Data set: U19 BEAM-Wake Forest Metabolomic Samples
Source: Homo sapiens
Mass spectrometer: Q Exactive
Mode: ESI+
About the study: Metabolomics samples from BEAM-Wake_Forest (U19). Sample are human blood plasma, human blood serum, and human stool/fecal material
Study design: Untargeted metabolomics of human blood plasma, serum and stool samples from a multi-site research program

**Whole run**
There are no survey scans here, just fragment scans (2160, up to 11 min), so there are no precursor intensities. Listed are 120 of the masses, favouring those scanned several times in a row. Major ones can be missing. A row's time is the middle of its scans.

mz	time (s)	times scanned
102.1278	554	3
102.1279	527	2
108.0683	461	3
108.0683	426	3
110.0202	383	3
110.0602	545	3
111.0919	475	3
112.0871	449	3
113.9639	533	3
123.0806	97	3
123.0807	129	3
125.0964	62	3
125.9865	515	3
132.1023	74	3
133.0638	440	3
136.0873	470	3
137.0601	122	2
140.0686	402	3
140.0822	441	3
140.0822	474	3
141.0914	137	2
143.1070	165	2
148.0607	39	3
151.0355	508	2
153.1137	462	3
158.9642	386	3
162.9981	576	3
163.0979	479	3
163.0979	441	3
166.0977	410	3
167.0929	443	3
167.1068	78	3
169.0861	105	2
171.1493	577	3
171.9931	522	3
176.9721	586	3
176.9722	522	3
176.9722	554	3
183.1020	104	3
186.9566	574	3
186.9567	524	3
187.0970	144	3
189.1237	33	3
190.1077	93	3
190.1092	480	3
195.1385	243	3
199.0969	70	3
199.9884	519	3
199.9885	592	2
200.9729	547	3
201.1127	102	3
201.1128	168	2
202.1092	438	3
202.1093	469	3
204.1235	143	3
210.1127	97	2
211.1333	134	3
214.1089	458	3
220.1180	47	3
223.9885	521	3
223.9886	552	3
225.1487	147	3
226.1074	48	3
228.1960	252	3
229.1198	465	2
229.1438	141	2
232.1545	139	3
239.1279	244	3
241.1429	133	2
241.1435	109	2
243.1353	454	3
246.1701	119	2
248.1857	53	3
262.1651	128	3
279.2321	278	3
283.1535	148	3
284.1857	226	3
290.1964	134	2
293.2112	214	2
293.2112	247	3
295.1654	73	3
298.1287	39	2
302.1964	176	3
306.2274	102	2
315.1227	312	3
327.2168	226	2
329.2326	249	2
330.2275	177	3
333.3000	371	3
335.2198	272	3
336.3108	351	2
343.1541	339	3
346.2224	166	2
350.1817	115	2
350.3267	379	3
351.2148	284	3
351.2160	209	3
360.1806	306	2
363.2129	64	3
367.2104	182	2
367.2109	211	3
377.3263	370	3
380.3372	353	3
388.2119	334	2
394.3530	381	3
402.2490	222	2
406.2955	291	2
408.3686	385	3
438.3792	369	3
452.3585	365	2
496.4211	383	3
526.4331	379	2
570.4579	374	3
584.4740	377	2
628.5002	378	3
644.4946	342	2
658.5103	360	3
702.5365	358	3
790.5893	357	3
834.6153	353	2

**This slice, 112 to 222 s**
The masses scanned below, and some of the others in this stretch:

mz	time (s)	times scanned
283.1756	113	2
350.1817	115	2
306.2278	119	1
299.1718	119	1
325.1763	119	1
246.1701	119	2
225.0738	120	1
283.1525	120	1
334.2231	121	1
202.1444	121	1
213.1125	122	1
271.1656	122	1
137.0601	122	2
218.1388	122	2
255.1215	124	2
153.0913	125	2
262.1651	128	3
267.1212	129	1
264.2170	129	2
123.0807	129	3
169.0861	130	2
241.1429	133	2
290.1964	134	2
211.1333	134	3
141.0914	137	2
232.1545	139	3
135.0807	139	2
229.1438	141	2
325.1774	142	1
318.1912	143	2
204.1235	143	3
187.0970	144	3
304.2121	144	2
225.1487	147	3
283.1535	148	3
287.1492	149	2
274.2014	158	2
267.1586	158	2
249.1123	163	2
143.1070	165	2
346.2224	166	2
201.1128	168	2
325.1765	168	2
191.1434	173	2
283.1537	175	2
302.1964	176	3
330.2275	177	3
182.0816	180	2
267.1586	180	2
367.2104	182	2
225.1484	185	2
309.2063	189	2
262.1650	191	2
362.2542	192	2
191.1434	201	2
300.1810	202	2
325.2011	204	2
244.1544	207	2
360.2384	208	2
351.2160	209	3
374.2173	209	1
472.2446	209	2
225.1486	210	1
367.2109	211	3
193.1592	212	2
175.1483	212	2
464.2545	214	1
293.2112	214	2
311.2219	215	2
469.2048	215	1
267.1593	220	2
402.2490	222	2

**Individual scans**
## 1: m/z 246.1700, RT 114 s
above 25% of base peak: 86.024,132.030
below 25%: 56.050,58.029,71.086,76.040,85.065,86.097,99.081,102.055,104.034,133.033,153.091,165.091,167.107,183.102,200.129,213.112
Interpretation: Best ion formula, uncertain: C12H24NO4+. Estimated probability 0.87.
Annotated peaks: 58.029: C2H4NO+ (loss of C10H20O3) | 71.086: C5H11+ (loss of C7H13NO4) | 86.024: C3H4NO2+ (loss of C9H20O2) | 86.097: C5H12N+ (loss of C7H12O4) | 99.081: C6H11O+ (loss of C6H13NO3) | 102.055: C4H8NO2+ (loss of C8H16O2) | 104.034: C3H6NO3+ (loss of C9H18O) | 132.030: C4H6NO4+ (loss of C8H18) | 153.091: C9H13O2+ | 165.091: C10H13O2+ | 183.102: C10H15O3+ | 200.129: C10H18NO3+ (loss of C2H6O)

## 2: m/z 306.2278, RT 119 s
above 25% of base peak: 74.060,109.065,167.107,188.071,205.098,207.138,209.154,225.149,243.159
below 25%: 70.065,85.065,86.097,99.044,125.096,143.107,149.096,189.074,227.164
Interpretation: Composition C15H32NO5+; not identified further. A better scan would help confirm this. Estimated probability 0.91.
Annotated peaks: 85.065: C5H9O+ | 99.044: C5H7O2+ | 109.065: C7H9O+ | 125.096: C8H13O+ | 143.107: C8H15O2+ (loss of C7H17NO3) | 149.096: C10H13O+ | 167.107: C10H15O2+ | 207.138: C13H19O2+ | 209.154: C13H21O2+ | 225.149: C13H21O3+ | 227.164: C13H23O3+ | 243.159: C13H23O4+

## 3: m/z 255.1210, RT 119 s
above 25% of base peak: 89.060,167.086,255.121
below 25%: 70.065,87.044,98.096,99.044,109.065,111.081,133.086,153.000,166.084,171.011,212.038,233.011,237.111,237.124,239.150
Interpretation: Losses from the precursor: H2O to 237.111. Low-mass fragments fit 133.086 C6H13O3+, 111.081 C7H11O+, 109.065 C7H9O+, 99.044 C5H7O2+, 98.096 C6H12N+, 89.060 C4H9O2+, 87.044 C4H7O2+, 70.065 C4H8N+. No formula scored well. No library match.

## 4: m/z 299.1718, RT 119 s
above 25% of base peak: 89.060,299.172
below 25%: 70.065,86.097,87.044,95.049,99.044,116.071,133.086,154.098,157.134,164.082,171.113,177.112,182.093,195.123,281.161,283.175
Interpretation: Low-mass fragments fit 157.134 C8H17N2O+, 154.098 C7H12N3O+, 133.086 C6H13O3+, 116.071 C5H10NO2+, 89.060 C4H9O2+, 87.044 C4H7O2+, 86.097 C5H12N+, 70.065 C4H8N+. No formula scored well. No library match.

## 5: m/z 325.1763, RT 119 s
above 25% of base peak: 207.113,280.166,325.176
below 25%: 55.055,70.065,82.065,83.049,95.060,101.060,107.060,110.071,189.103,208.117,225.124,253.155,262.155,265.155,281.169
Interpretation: Best ion formula, uncertain: C16H25N2O5+. Another ion of the same compound would help confirm this. Estimated probability 0.66.
Annotated peaks: 55.055: C4H7+ | 83.049: C5H7O+ | 101.060: C5H9O2+ | 107.060: C6H7N2+ | 189.103: C11H13N2O+ (loss of C5H12O4) | 207.113: C11H15N2O2+ (loss of C5H10O3) | 225.124: C11H17N2O3+ (loss of C5H8O2) | 325.176: C16H25N2O5+ precursor

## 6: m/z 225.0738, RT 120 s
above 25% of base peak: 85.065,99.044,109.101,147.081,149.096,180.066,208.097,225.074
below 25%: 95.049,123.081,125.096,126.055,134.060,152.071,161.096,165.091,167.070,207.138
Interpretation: Best ion formula, uncertain: C9H14NaO5+. A better scan would help confirm this.

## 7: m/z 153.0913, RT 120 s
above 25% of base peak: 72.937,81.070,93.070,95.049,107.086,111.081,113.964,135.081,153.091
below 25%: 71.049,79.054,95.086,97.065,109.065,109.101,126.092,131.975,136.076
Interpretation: Composition C9H13O2+; not identified further. Estimated probability 0.99.
Annotated peaks: 71.049: C4H7O+ (loss of C5H6O) | 79.054: C6H7+ (loss of C3H6O2) | 81.070: C6H9+ (loss of C3H4O2) | 93.070: C7H9+ (loss of C2H4O2) | 95.049: C6H7O+ (loss of C3H6O) | 95.086: C7H11+ (loss of C2H2O2) | 97.065: C6H9O+ (loss of C3H4O) | 107.086: C8H11+ (loss of CH2O2) | 109.065: C7H9O+ (loss of C2H4O) | 109.101: C8H13+ (loss of CO2) | 111.081: C7H11O+ (loss of C2H2O) | 135.081: C9H11O+ (loss of H2O) | 153.091: C9H13O2+ precursor

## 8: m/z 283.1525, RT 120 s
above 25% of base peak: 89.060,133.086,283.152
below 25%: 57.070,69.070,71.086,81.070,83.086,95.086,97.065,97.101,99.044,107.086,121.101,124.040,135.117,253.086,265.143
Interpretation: Losses from the precursor: H2O to 265.143. Low-mass fragments fit 135.117 C10H15+, 133.086 C6H13O3+, 121.101 C9H13+, 107.086 C8H11+, 99.044 C5H7O2+, 97.101 C7H13+, 97.065 C6H9O+, 95.086 C7H11+, 89.060 C4H9O2+, 83.086 C6H11+, 81.070 C6H9+, 71.086 C5H11+, 69.070 C5H9+, 57.070 C4H9+. No formula scored well. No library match.

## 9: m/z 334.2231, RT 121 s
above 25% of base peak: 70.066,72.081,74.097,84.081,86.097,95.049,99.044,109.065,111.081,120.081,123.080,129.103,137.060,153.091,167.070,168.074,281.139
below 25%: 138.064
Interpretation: Best ion formula, uncertain: C16H32NO6+. This spectrum alone may not be enough to confirm it. Estimated probability 0.74.
Annotated peaks: 70.066: C4H8N+ | 72.081: C4H10N+ | 74.097: C4H12N+ | 84.081: C5H10N+ | 86.097: C5H12N+ | 95.049: C6H7O+ | 99.044: C5H7O2+ | 109.065: C7H9O+ | 111.081: C7H11O+ | 120.081: C8H10N+ | 123.080: C8H11O+ | 137.060: C8H9O2+ | 153.091: C9H13O2+ | 167.070: C9H11O3+

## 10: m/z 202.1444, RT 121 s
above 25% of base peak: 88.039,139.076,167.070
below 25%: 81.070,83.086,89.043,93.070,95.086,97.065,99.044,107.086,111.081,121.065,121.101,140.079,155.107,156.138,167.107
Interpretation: Best ion formula, uncertain: C10H20NO3+. Estimated probability 0.81.
Annotated peaks: 83.086: C6H11+ (loss of C4H9NO3) | 88.039: C3H6NO2+ (loss of C7H14O) | 93.070: C7H9+ | 95.086: C7H11+ (loss of C3H9NO3) | 97.065: C6H9O+ (loss of C4H11NO2) | 99.044: C5H7O2+ (loss of C5H13NO) | 107.086: C8H11+ | 111.081: C7H11O+ (loss of C3H9NO2) | 121.065: C8H9O+ | 121.101: C9H13+ | 139.076: C8H11O2+ | 155.107: C9H15O2+ (loss of CH5NO) | 156.138: C9H18NO+ (loss of CH2O2)

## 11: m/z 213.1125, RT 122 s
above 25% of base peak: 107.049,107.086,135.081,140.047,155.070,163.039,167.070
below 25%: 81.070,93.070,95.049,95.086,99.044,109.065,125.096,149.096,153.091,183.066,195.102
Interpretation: Likely formula C11H16O4 ([M+H]+, ion C11H17O4+). A better scan would help confirm this. Estimated probability 0.70.
Annotated peaks: 81.070: C6H9+ (loss of C5H8O4) | 93.070: C7H9+ (loss of C4H8O4) | 95.049: C6H7O+ (loss of C5H10O3) | 95.086: C7H11+ (loss of C4H6O4) | 99.044: C5H7O2+ (loss of C6H10O2) | 107.049: C7H7O+ (loss of C4H10O3) | 107.086: C8H11+ (loss of C3H6O4) | 109.065: C7H9O+ (loss of C4H8O3) | 125.096: C8H13O+ (loss of C3H4O3) | 135.081: C9H11O+ (loss of C2H6O3) | 140.047: C7H8O3+• | 149.096: C10H13O+ (loss of CH2O2 + H2O) | 153.091: C9H13O2+ (loss of C2H4O2) | 155.070: C8H11O3+ (loss of C3H6O) | 167.070: C9H11O3+ (loss of C2H6O) | 183.066: C9H11O4+ (loss of C2H6) | 195.102: C11H15O3+ (loss of H2O)

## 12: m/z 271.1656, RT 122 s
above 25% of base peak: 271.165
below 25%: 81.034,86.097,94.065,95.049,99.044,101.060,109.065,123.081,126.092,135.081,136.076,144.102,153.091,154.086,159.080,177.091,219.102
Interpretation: Best ion formula, uncertain: C13H23N2O4+. Another ion of the same compound would help confirm this. Estimated probability 0.85.
Annotated peaks: 81.034: C5H5O+ (loss of C8H18N2O3) | 86.097: C5H12N+ (loss of C8H11NO4) | 94.065: C6H8N+ (loss of C7H15NO4) | 95.049: C6H7O+ (loss of C7H16N2O3) | 99.044: C5H7O2+ (loss of C8H16N2O2) | 101.060: C5H9O2+ (loss of C8H14N2O2) | 109.065: C7H9O+ (loss of C6H14N2O3) | 123.081: C8H11O+ (loss of C5H12N2O3) | 126.092: C7H12NO+ (loss of C6H11NO3) | 135.081: C9H11O+ (loss of C4H12N2O3) | 136.076: C8H10NO+ (loss of C5H13NO3) | 144.102: C7H14NO2+ (loss of C6H9NO2) | 153.091: C9H13O2+ (loss of C4H10N2O2) | 154.086: C8H12NO2+ (loss of C5H11NO2) | 159.080: C11H11O+ | 177.091: C11H13O2+ | 271.165: C13H23N2O4+ precursor

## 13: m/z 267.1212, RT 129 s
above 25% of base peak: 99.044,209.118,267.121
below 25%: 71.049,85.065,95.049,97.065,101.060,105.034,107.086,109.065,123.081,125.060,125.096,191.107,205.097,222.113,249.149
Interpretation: Low-mass fragments fit 125.096 C8H13O+, 125.060 C7H9O2+, 123.081 C8H11O+, 109.065 C7H9O+, 107.086 C8H11+, 101.060 C5H9O2+, 99.044 C5H7O2+, 97.065 C6H9O+, 95.049 C6H7O+, 85.065 C5H9O+, 71.049 C4H7O+. No formula scored well. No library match.

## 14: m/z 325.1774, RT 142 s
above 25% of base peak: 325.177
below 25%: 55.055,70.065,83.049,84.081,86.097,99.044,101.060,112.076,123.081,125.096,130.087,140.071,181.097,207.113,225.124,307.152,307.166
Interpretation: Best ion formula, uncertain: C16H25N2O5+. Estimated probability 0.56.
Annotated peaks: 55.055: C4H7+ | 70.065: C4H8N+ | 83.049: C5H7O+ | 84.081: C5H10N+ | 86.097: C5H12N+ | 99.044: C5H7O2+ | 101.060: C5H9O2+ | 112.076: C6H10NO+ | 123.081: C8H11O+ | 125.096: C8H13O+ | 130.087: C6H12NO2+ (loss of C10H13NO3) | 140.071: C7H10NO2+ (loss of C9H15NO3) | 181.097: C9H13N2O2+ (loss of C7H12O3) | 207.113: C11H15N2O2+ (loss of C5H10O3) | 225.124: C11H17N2O3+ (loss of C5H8O2) | 307.166: C16H23N2O4+ (loss of H2O) | 325.177: C16H25N2O5+ precursor

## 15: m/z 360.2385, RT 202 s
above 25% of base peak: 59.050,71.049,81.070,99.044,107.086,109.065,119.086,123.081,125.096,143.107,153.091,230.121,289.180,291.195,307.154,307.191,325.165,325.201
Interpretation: Likely formula C18H30O6 ([M+NH4]+, ion C18H34NO6+). Estimated probability 0.95.
Annotated peaks: 59.050: C3H7O+ | 71.049: C4H7O+ | 81.070: C6H9+ | 99.044: C5H7O2+ | 107.086: C8H11+ | 109.065: C7H9O+ | 119.086: C9H11+ | 123.081: C8H11O+ | 125.096: C8H13O+ | 143.107: C8H15O2+ | 153.091: C9H13O2+ | 289.180: C18H25O3+ | 307.191: C18H27O4+ (loss of 2 H2O + NH3) | 325.201: C18H29O5+ (loss of H2O + NH3)

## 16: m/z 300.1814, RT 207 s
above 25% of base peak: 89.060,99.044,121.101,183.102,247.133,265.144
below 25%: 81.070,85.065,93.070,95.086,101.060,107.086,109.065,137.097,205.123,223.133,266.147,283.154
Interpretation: Likely formula C15H22O5 ([M+NH4]+, ion C15H26NO5+). Estimated probability 0.94.
Annotated peaks: 81.070: C6H9+ | 85.065: C5H9O+ | 89.060: C4H9O2+ | 93.070: C7H9+ | 95.086: C7H11+ | 99.044: C5H7O2+ | 101.060: C5H9O2+ (loss of C10H17NO3) | 107.086: C8H11+ (loss of C7H15NO5) | 109.065: C7H9O+ (loss of C8H17NO4) | 121.101: C9H13+ (loss of C6H13NO5) | 137.097: C9H13O+ (loss of C6H13NO4) | 183.102: C10H15O3+ (loss of C5H11NO2) | 205.123: C13H17O2+ | 223.133: C13H19O3+ (loss of C2H7NO2) | 247.133: C15H19O3+ (loss of 2 H2O + NH3) | 265.144: C15H21O4+ (loss of H2O + NH3) | 283.154: C15H23O5+ (loss of NH3)

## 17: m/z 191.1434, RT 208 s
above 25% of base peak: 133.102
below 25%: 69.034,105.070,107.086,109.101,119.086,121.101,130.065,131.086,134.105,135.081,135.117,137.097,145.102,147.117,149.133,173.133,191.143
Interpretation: Composition C13H19O+; not identified further. Estimated probability 1.00.
Annotated peaks: 69.034: C4H5O+ (loss of C9H14) | 105.070: C8H9+ (loss of C5H10O) | 107.086: C8H11+ (loss of C5H8O) | 109.101: C8H13+ (loss of C5H6O) | 119.086: C9H11+ (loss of C4H8O) | 121.101: C9H13+ (loss of C4H6O) | 131.086: C10H11+ (loss of C3H8O) | 133.102: C10H13+ (loss of C3H6O) | 135.081: C9H11O+ (loss of C4H8) | 135.117: C10H15+ (loss of C3H4O) | 137.097: C9H13O+ (loss of C4H6) | 145.102: C11H13+ (loss of C2H6O) | 149.133: C11H17+ (loss of C2H2O) | 173.133: C13H17+ (loss of H2O) | 191.143: C13H19O+ precursor

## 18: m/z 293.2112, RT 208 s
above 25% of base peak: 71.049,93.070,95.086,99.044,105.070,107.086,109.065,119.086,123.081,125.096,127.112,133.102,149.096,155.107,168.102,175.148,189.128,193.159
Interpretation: Composition C18H29O3+; not identified further. Estimated probability 1.00.
Annotated peaks: 71.049: C4H7O+ | 93.070: C7H9+ | 95.086: C7H11+ (loss of C11H18O3) | 99.044: C5H7O2+ (loss of C13H22O) | 105.070: C8H9+ (loss of C10H20O3) | 107.086: C8H11+ (loss of C10H18O3) | 109.065: C7H9O+ (loss of C11H20O2) | 119.086: C9H11+ (loss of C9H18O3) | 123.081: C8H11O+ (loss of C10H18O2) | 125.096: C8H13O+ (loss of C10H16O2) | 127.112: C8H15O+ (loss of C10H14O2) | 133.102: C10H13+ (loss of C8H16O3) | 149.096: C10H13O+ (loss of C8H16O2) | 155.107: C9H15O2+ (loss of C9H14O) | 175.148: C13H19+ (loss of C5H10O3) | 189.128: C13H17O+ (loss of C5H12O2) | 193.159: C13H21O+ (loss of C5H8O2)

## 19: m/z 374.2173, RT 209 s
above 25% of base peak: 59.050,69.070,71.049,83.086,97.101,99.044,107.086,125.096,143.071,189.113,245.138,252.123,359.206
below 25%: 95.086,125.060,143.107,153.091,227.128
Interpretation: Best ion formula, uncertain: C18H32NO7+. Estimated probability 0.82.
Annotated peaks: 59.050: C3H7O+ | 69.070: C5H9+ | 71.049: C4H7O+ | 83.086: C6H11+ | 95.086: C7H11+ | 97.101: C7H13+ | 99.044: C5H7O2+ | 107.086: C8H11+ | 125.060: C7H9O2+ | 125.096: C8H13O+ | 143.071: C7H11O3+ | 143.107: C8H15O2+ | 153.091: C9H13O2+ | 189.113: C9H17O4+ (loss of C9H15NO3) | 227.128: C12H19O4+ (loss of C6H13NO3) | 245.138: C12H21O5+ (loss of C6H11NO2)

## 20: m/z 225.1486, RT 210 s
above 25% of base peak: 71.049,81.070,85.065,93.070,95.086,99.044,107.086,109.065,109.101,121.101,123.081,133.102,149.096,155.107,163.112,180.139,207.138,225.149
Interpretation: Composition C13H21O3+; not identified further. Estimated probability 1.00.
Annotated peaks: 71.049: C4H7O+ (loss of C9H14O2) | 81.070: C6H9+ (loss of C7H12O3) | 85.065: C5H9O+ (loss of C8H12O2) | 93.070: C7H9+ (loss of C6H12O3) | 95.086: C7H11+ (loss of C6H10O3) | 99.044: C5H7O2+ (loss of C8H14O) | 107.086: C8H11+ (loss of C5H10O3) | 109.065: C7H9O+ (loss of C6H12O2) | 109.101: C8H13+ (loss of C5H8O3) | 121.101: C9H13+ (loss of C4H8O3) | 123.081: C8H11O+ (loss of C5H10O2) | 133.102: C10H13+ (loss of C3H8O3) | 149.096: C10H13O+ (loss of C3H8O2) | 155.107: C9H15O2+ (loss of C4H6O) | 163.112: C11H15O+ (loss of C2H6O2) | 207.138: C13H19O2+ (loss of H2O) | 225.149: C13H21O3+ precursor

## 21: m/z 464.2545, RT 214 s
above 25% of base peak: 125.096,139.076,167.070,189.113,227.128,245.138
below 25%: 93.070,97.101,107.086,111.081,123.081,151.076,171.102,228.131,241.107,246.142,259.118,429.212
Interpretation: Low-mass fragments fit 171.102 C9H15O3+, 151.076 C9H11O2+, 139.076 C8H11O2+, 125.096 C8H13O+, 123.081 C8H11O+, 111.081 C7H11O+, 107.086 C8H11+, 97.101 C7H13+, 93.070 C7H9+. No formula scored well. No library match.

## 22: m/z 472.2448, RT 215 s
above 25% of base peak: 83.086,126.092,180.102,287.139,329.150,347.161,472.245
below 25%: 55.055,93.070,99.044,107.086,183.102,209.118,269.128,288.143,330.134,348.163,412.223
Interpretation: Best ion formula, uncertain: C25H34N3O6+. Estimated probability 0.59.
Annotated peaks: 55.055: C4H7+ | 83.086: C6H11+ | 93.070: C7H9+ | 99.044: C5H7O2+ | 107.086: C8H11+ | 126.092: C7H12NO+ | 180.102: C10H14NO2+ | 183.102: C10H15O3+ | 209.118: C12H17O3+ | 269.128: C16H17N2O2+ | 287.139: C16H19N2O3+ (loss of C9H15NO3) | 329.150: C18H21N2O4+ (loss of C7H13NO2) | 330.134: C18H20NO5+ (loss of C7H14N2O) | 347.161: C18H23N2O5+ (loss of C7H11NO) | 412.223: C23H30N3O4+ (loss of C2H4O2) | 472.245: C25H34N3O6+ precursor

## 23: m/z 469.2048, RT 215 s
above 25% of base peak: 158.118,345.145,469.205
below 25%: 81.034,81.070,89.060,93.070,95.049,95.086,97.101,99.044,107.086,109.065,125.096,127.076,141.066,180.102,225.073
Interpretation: Likely formula C21H34O10 ([M+Na]+, ion C21H34NaO10+). Another ion of the same compound would help confirm this. Estimated probability 0.74.
Annotated peaks: 81.034: C5H5O+ | 81.070: C6H9+ | 89.060: C4H9O2+ | 93.070: C7H9+ | 95.049: C6H7O+ | 95.086: C7H11+ | 97.101: C7H13+ | 99.044: C5H7O2+ | 107.086: C8H11+ | 109.065: C7H9O+ | 125.096: C8H13O+ | 127.076: C7H11O2+ | 225.073: C9H14NaO5+ | 469.205: C21H34NaO10+ precursor

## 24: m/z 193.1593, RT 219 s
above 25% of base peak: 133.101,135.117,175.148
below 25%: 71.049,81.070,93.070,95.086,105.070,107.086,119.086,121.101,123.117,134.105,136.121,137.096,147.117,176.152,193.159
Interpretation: Composition C13H21O+; not identified further. Estimated probability 1.00.
Annotated peaks: 81.070: C6H9+ (loss of C7H12O) | 93.070: C7H9+ (loss of C6H12O) | 95.086: C7H11+ (loss of C6H10O) | 105.070: C8H9+ (loss of C5H12O) | 107.086: C8H11+ (loss of C5H10O) | 119.086: C9H11+ (loss of C4H10O) | 123.117: C9H15+ (loss of C4H6O) | 133.101: C10H13+ (loss of C3H8O) | 135.117: C10H15+ (loss of C3H6O) | 137.096: C9H13O+ (loss of C4H8) | 147.117: C11H15+ (loss of C2H6O) | 175.148: C13H19+ (loss of H2O) | 193.159: C13H21O+ precursor

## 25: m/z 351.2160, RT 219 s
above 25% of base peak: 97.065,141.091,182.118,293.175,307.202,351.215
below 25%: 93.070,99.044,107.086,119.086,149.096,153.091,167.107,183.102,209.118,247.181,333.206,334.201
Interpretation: Losses from the precursor: H2O to 333.206. Low-mass fragments fit 167.107 C10H15O2+, 149.096 C10H13O+, 141.091 C8H13O2+, 119.086 C9H11+, 107.086 C8H11+, 99.044 C5H7O2+, 97.065 C6H9O+, 93.070 C7H9+. No formula scored well. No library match.

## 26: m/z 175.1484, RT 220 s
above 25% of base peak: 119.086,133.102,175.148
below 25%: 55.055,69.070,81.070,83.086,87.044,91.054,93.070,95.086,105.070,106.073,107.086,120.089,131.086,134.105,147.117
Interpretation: Composition C13H19+; not identified further. Estimated probability 1.00.
Structure candidates for C13H20O [M+H-H2O]+, most likely first: 2,5,5-trimethyl-1,3,6,7-tetrahydronaphthalen-2-ol, CC1(O)CC=C2C(=CCCC2(C)C)C1, p=12% | CC1=CC2=CC(O)CC(C)(C)C2CC1 (in silico), p=3% | none of these, p=85%
Annotated peaks: 55.055: C4H7+ (loss of C9H12) | 69.070: C5H9+ (loss of C8H10) | 81.070: C6H9+ (loss of C7H10) | 91.054: C7H7+ (loss of C6H12) | 93.070: C7H9+ (loss of C6H10) | 95.086: C7H11+ (loss of C6H8) | 105.070: C8H9+ (loss of C5H10) | 107.086: C8H11+ (loss of C5H8) | 119.086: C9H11+ (loss of C4H8) | 133.102: C10H13+ (loss of C3H6) | 147.117: C11H15+ (loss of C2H4) | 175.148: C13H19+ precursor

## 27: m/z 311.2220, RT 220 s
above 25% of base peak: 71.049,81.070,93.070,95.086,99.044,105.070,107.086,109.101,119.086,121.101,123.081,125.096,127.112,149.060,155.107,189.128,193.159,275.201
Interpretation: Composition C18H31O4+; not identified further. Estimated probability 0.99.
Annotated peaks: 71.049: C4H7O+ | 81.070: C6H9+ | 93.070: C7H9+ | 95.086: C7H11+ | 99.044: C5H7O2+ | 105.070: C8H9+ | 107.086: C8H11+ | 109.101: C8H13+ | 119.086: C9H11+ (loss of C9H20O4) | 121.101: C9H13+ (loss of C9H18O4) | 123.081: C8H11O+ (loss of C10H20O3) | 125.096: C8H13O+ (loss of C10H18O3) | 127.112: C8H15O+ (loss of C10H16O3) | 149.060: C9H9O2+ | 155.107: C9H15O2+ (loss of C9H16O2) | 193.159: C13H21O+ (loss of C5H10O3) | 275.201: C18H27O2+ (loss of 2 H2O)

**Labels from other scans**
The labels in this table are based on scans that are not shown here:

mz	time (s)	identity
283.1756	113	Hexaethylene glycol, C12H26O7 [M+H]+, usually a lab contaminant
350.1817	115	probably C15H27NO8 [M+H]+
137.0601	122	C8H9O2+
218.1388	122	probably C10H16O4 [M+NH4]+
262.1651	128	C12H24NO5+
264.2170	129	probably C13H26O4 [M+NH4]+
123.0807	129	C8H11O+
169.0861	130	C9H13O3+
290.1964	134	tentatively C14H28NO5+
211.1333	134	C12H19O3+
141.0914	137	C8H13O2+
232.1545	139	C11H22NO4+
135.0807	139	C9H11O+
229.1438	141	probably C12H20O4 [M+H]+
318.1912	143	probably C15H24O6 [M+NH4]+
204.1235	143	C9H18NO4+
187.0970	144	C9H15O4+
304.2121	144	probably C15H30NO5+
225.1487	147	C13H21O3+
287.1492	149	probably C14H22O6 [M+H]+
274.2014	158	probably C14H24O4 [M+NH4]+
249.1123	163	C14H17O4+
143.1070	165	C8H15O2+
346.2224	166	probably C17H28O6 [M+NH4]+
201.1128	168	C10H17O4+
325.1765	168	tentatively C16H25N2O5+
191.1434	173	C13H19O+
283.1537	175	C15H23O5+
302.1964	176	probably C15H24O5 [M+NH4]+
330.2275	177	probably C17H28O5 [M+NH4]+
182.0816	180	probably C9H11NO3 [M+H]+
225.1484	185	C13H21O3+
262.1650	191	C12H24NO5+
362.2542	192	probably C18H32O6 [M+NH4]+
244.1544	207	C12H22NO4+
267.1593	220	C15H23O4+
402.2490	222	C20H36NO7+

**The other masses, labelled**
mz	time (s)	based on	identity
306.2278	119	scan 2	probably C15H32NO5+
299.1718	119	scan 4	not assigned
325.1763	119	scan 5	tentatively C16H25N2O5+
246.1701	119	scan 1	tentatively C12H24NO4+
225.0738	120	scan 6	tentatively C9H14NaO5+
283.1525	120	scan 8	not assigned
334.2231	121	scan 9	tentatively C16H32NO6+
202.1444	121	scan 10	tentatively C10H20NO3+
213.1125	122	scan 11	probably C11H16O4 [M+H]+
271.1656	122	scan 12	tentatively C13H23N2O4+
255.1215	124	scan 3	not assigned
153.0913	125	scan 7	C9H13O2+
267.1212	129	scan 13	not assigned
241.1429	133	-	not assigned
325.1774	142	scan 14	tentatively C16H25N2O5+
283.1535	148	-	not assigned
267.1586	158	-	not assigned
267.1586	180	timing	probably [M+H-H2O]+ of the molecule that gives 302.1964 (C15H24O5)
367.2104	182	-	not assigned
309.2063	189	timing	probably [M+H-2H2O]+ of the molecule that gives 362.2542 (C18H32O6)
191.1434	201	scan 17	C13H19O+
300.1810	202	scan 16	probably C15H22O5 [M+NH4]+
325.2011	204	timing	probably [M+H-H2O]+ of the molecule that gives 360.2384 (C18H30O6)
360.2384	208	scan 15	probably C18H30O6 [M+NH4]+
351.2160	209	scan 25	not assigned
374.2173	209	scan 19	tentatively C18H32NO7+
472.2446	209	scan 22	tentatively C25H34N3O6+
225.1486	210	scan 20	C13H21O3+
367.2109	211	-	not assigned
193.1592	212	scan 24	C13H21O+
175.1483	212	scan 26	C13H19+
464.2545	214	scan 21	not assigned
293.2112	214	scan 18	C18H29O3+
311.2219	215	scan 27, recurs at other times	C18H31O4+ (perhaps background, or a peak's tail)
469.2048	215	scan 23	probably C21H34O10 [M+Na]+

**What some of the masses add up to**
- At 176 s, 2 masses probably come from one molecule, C15H24O5: 302.1964 [M+NH4]+ and 267.1586 [M+H-H2O]+.
- At 192 s, 2 masses probably come from one molecule, C18H32O6: 362.2542 [M+NH4]+ and 309.2063 [M+H-2H2O]+.
- At 208 s, 2 masses probably come from one molecule, C18H30O6: 360.2384 [M+NH4]+ and 325.2011 [M+H-H2O]+.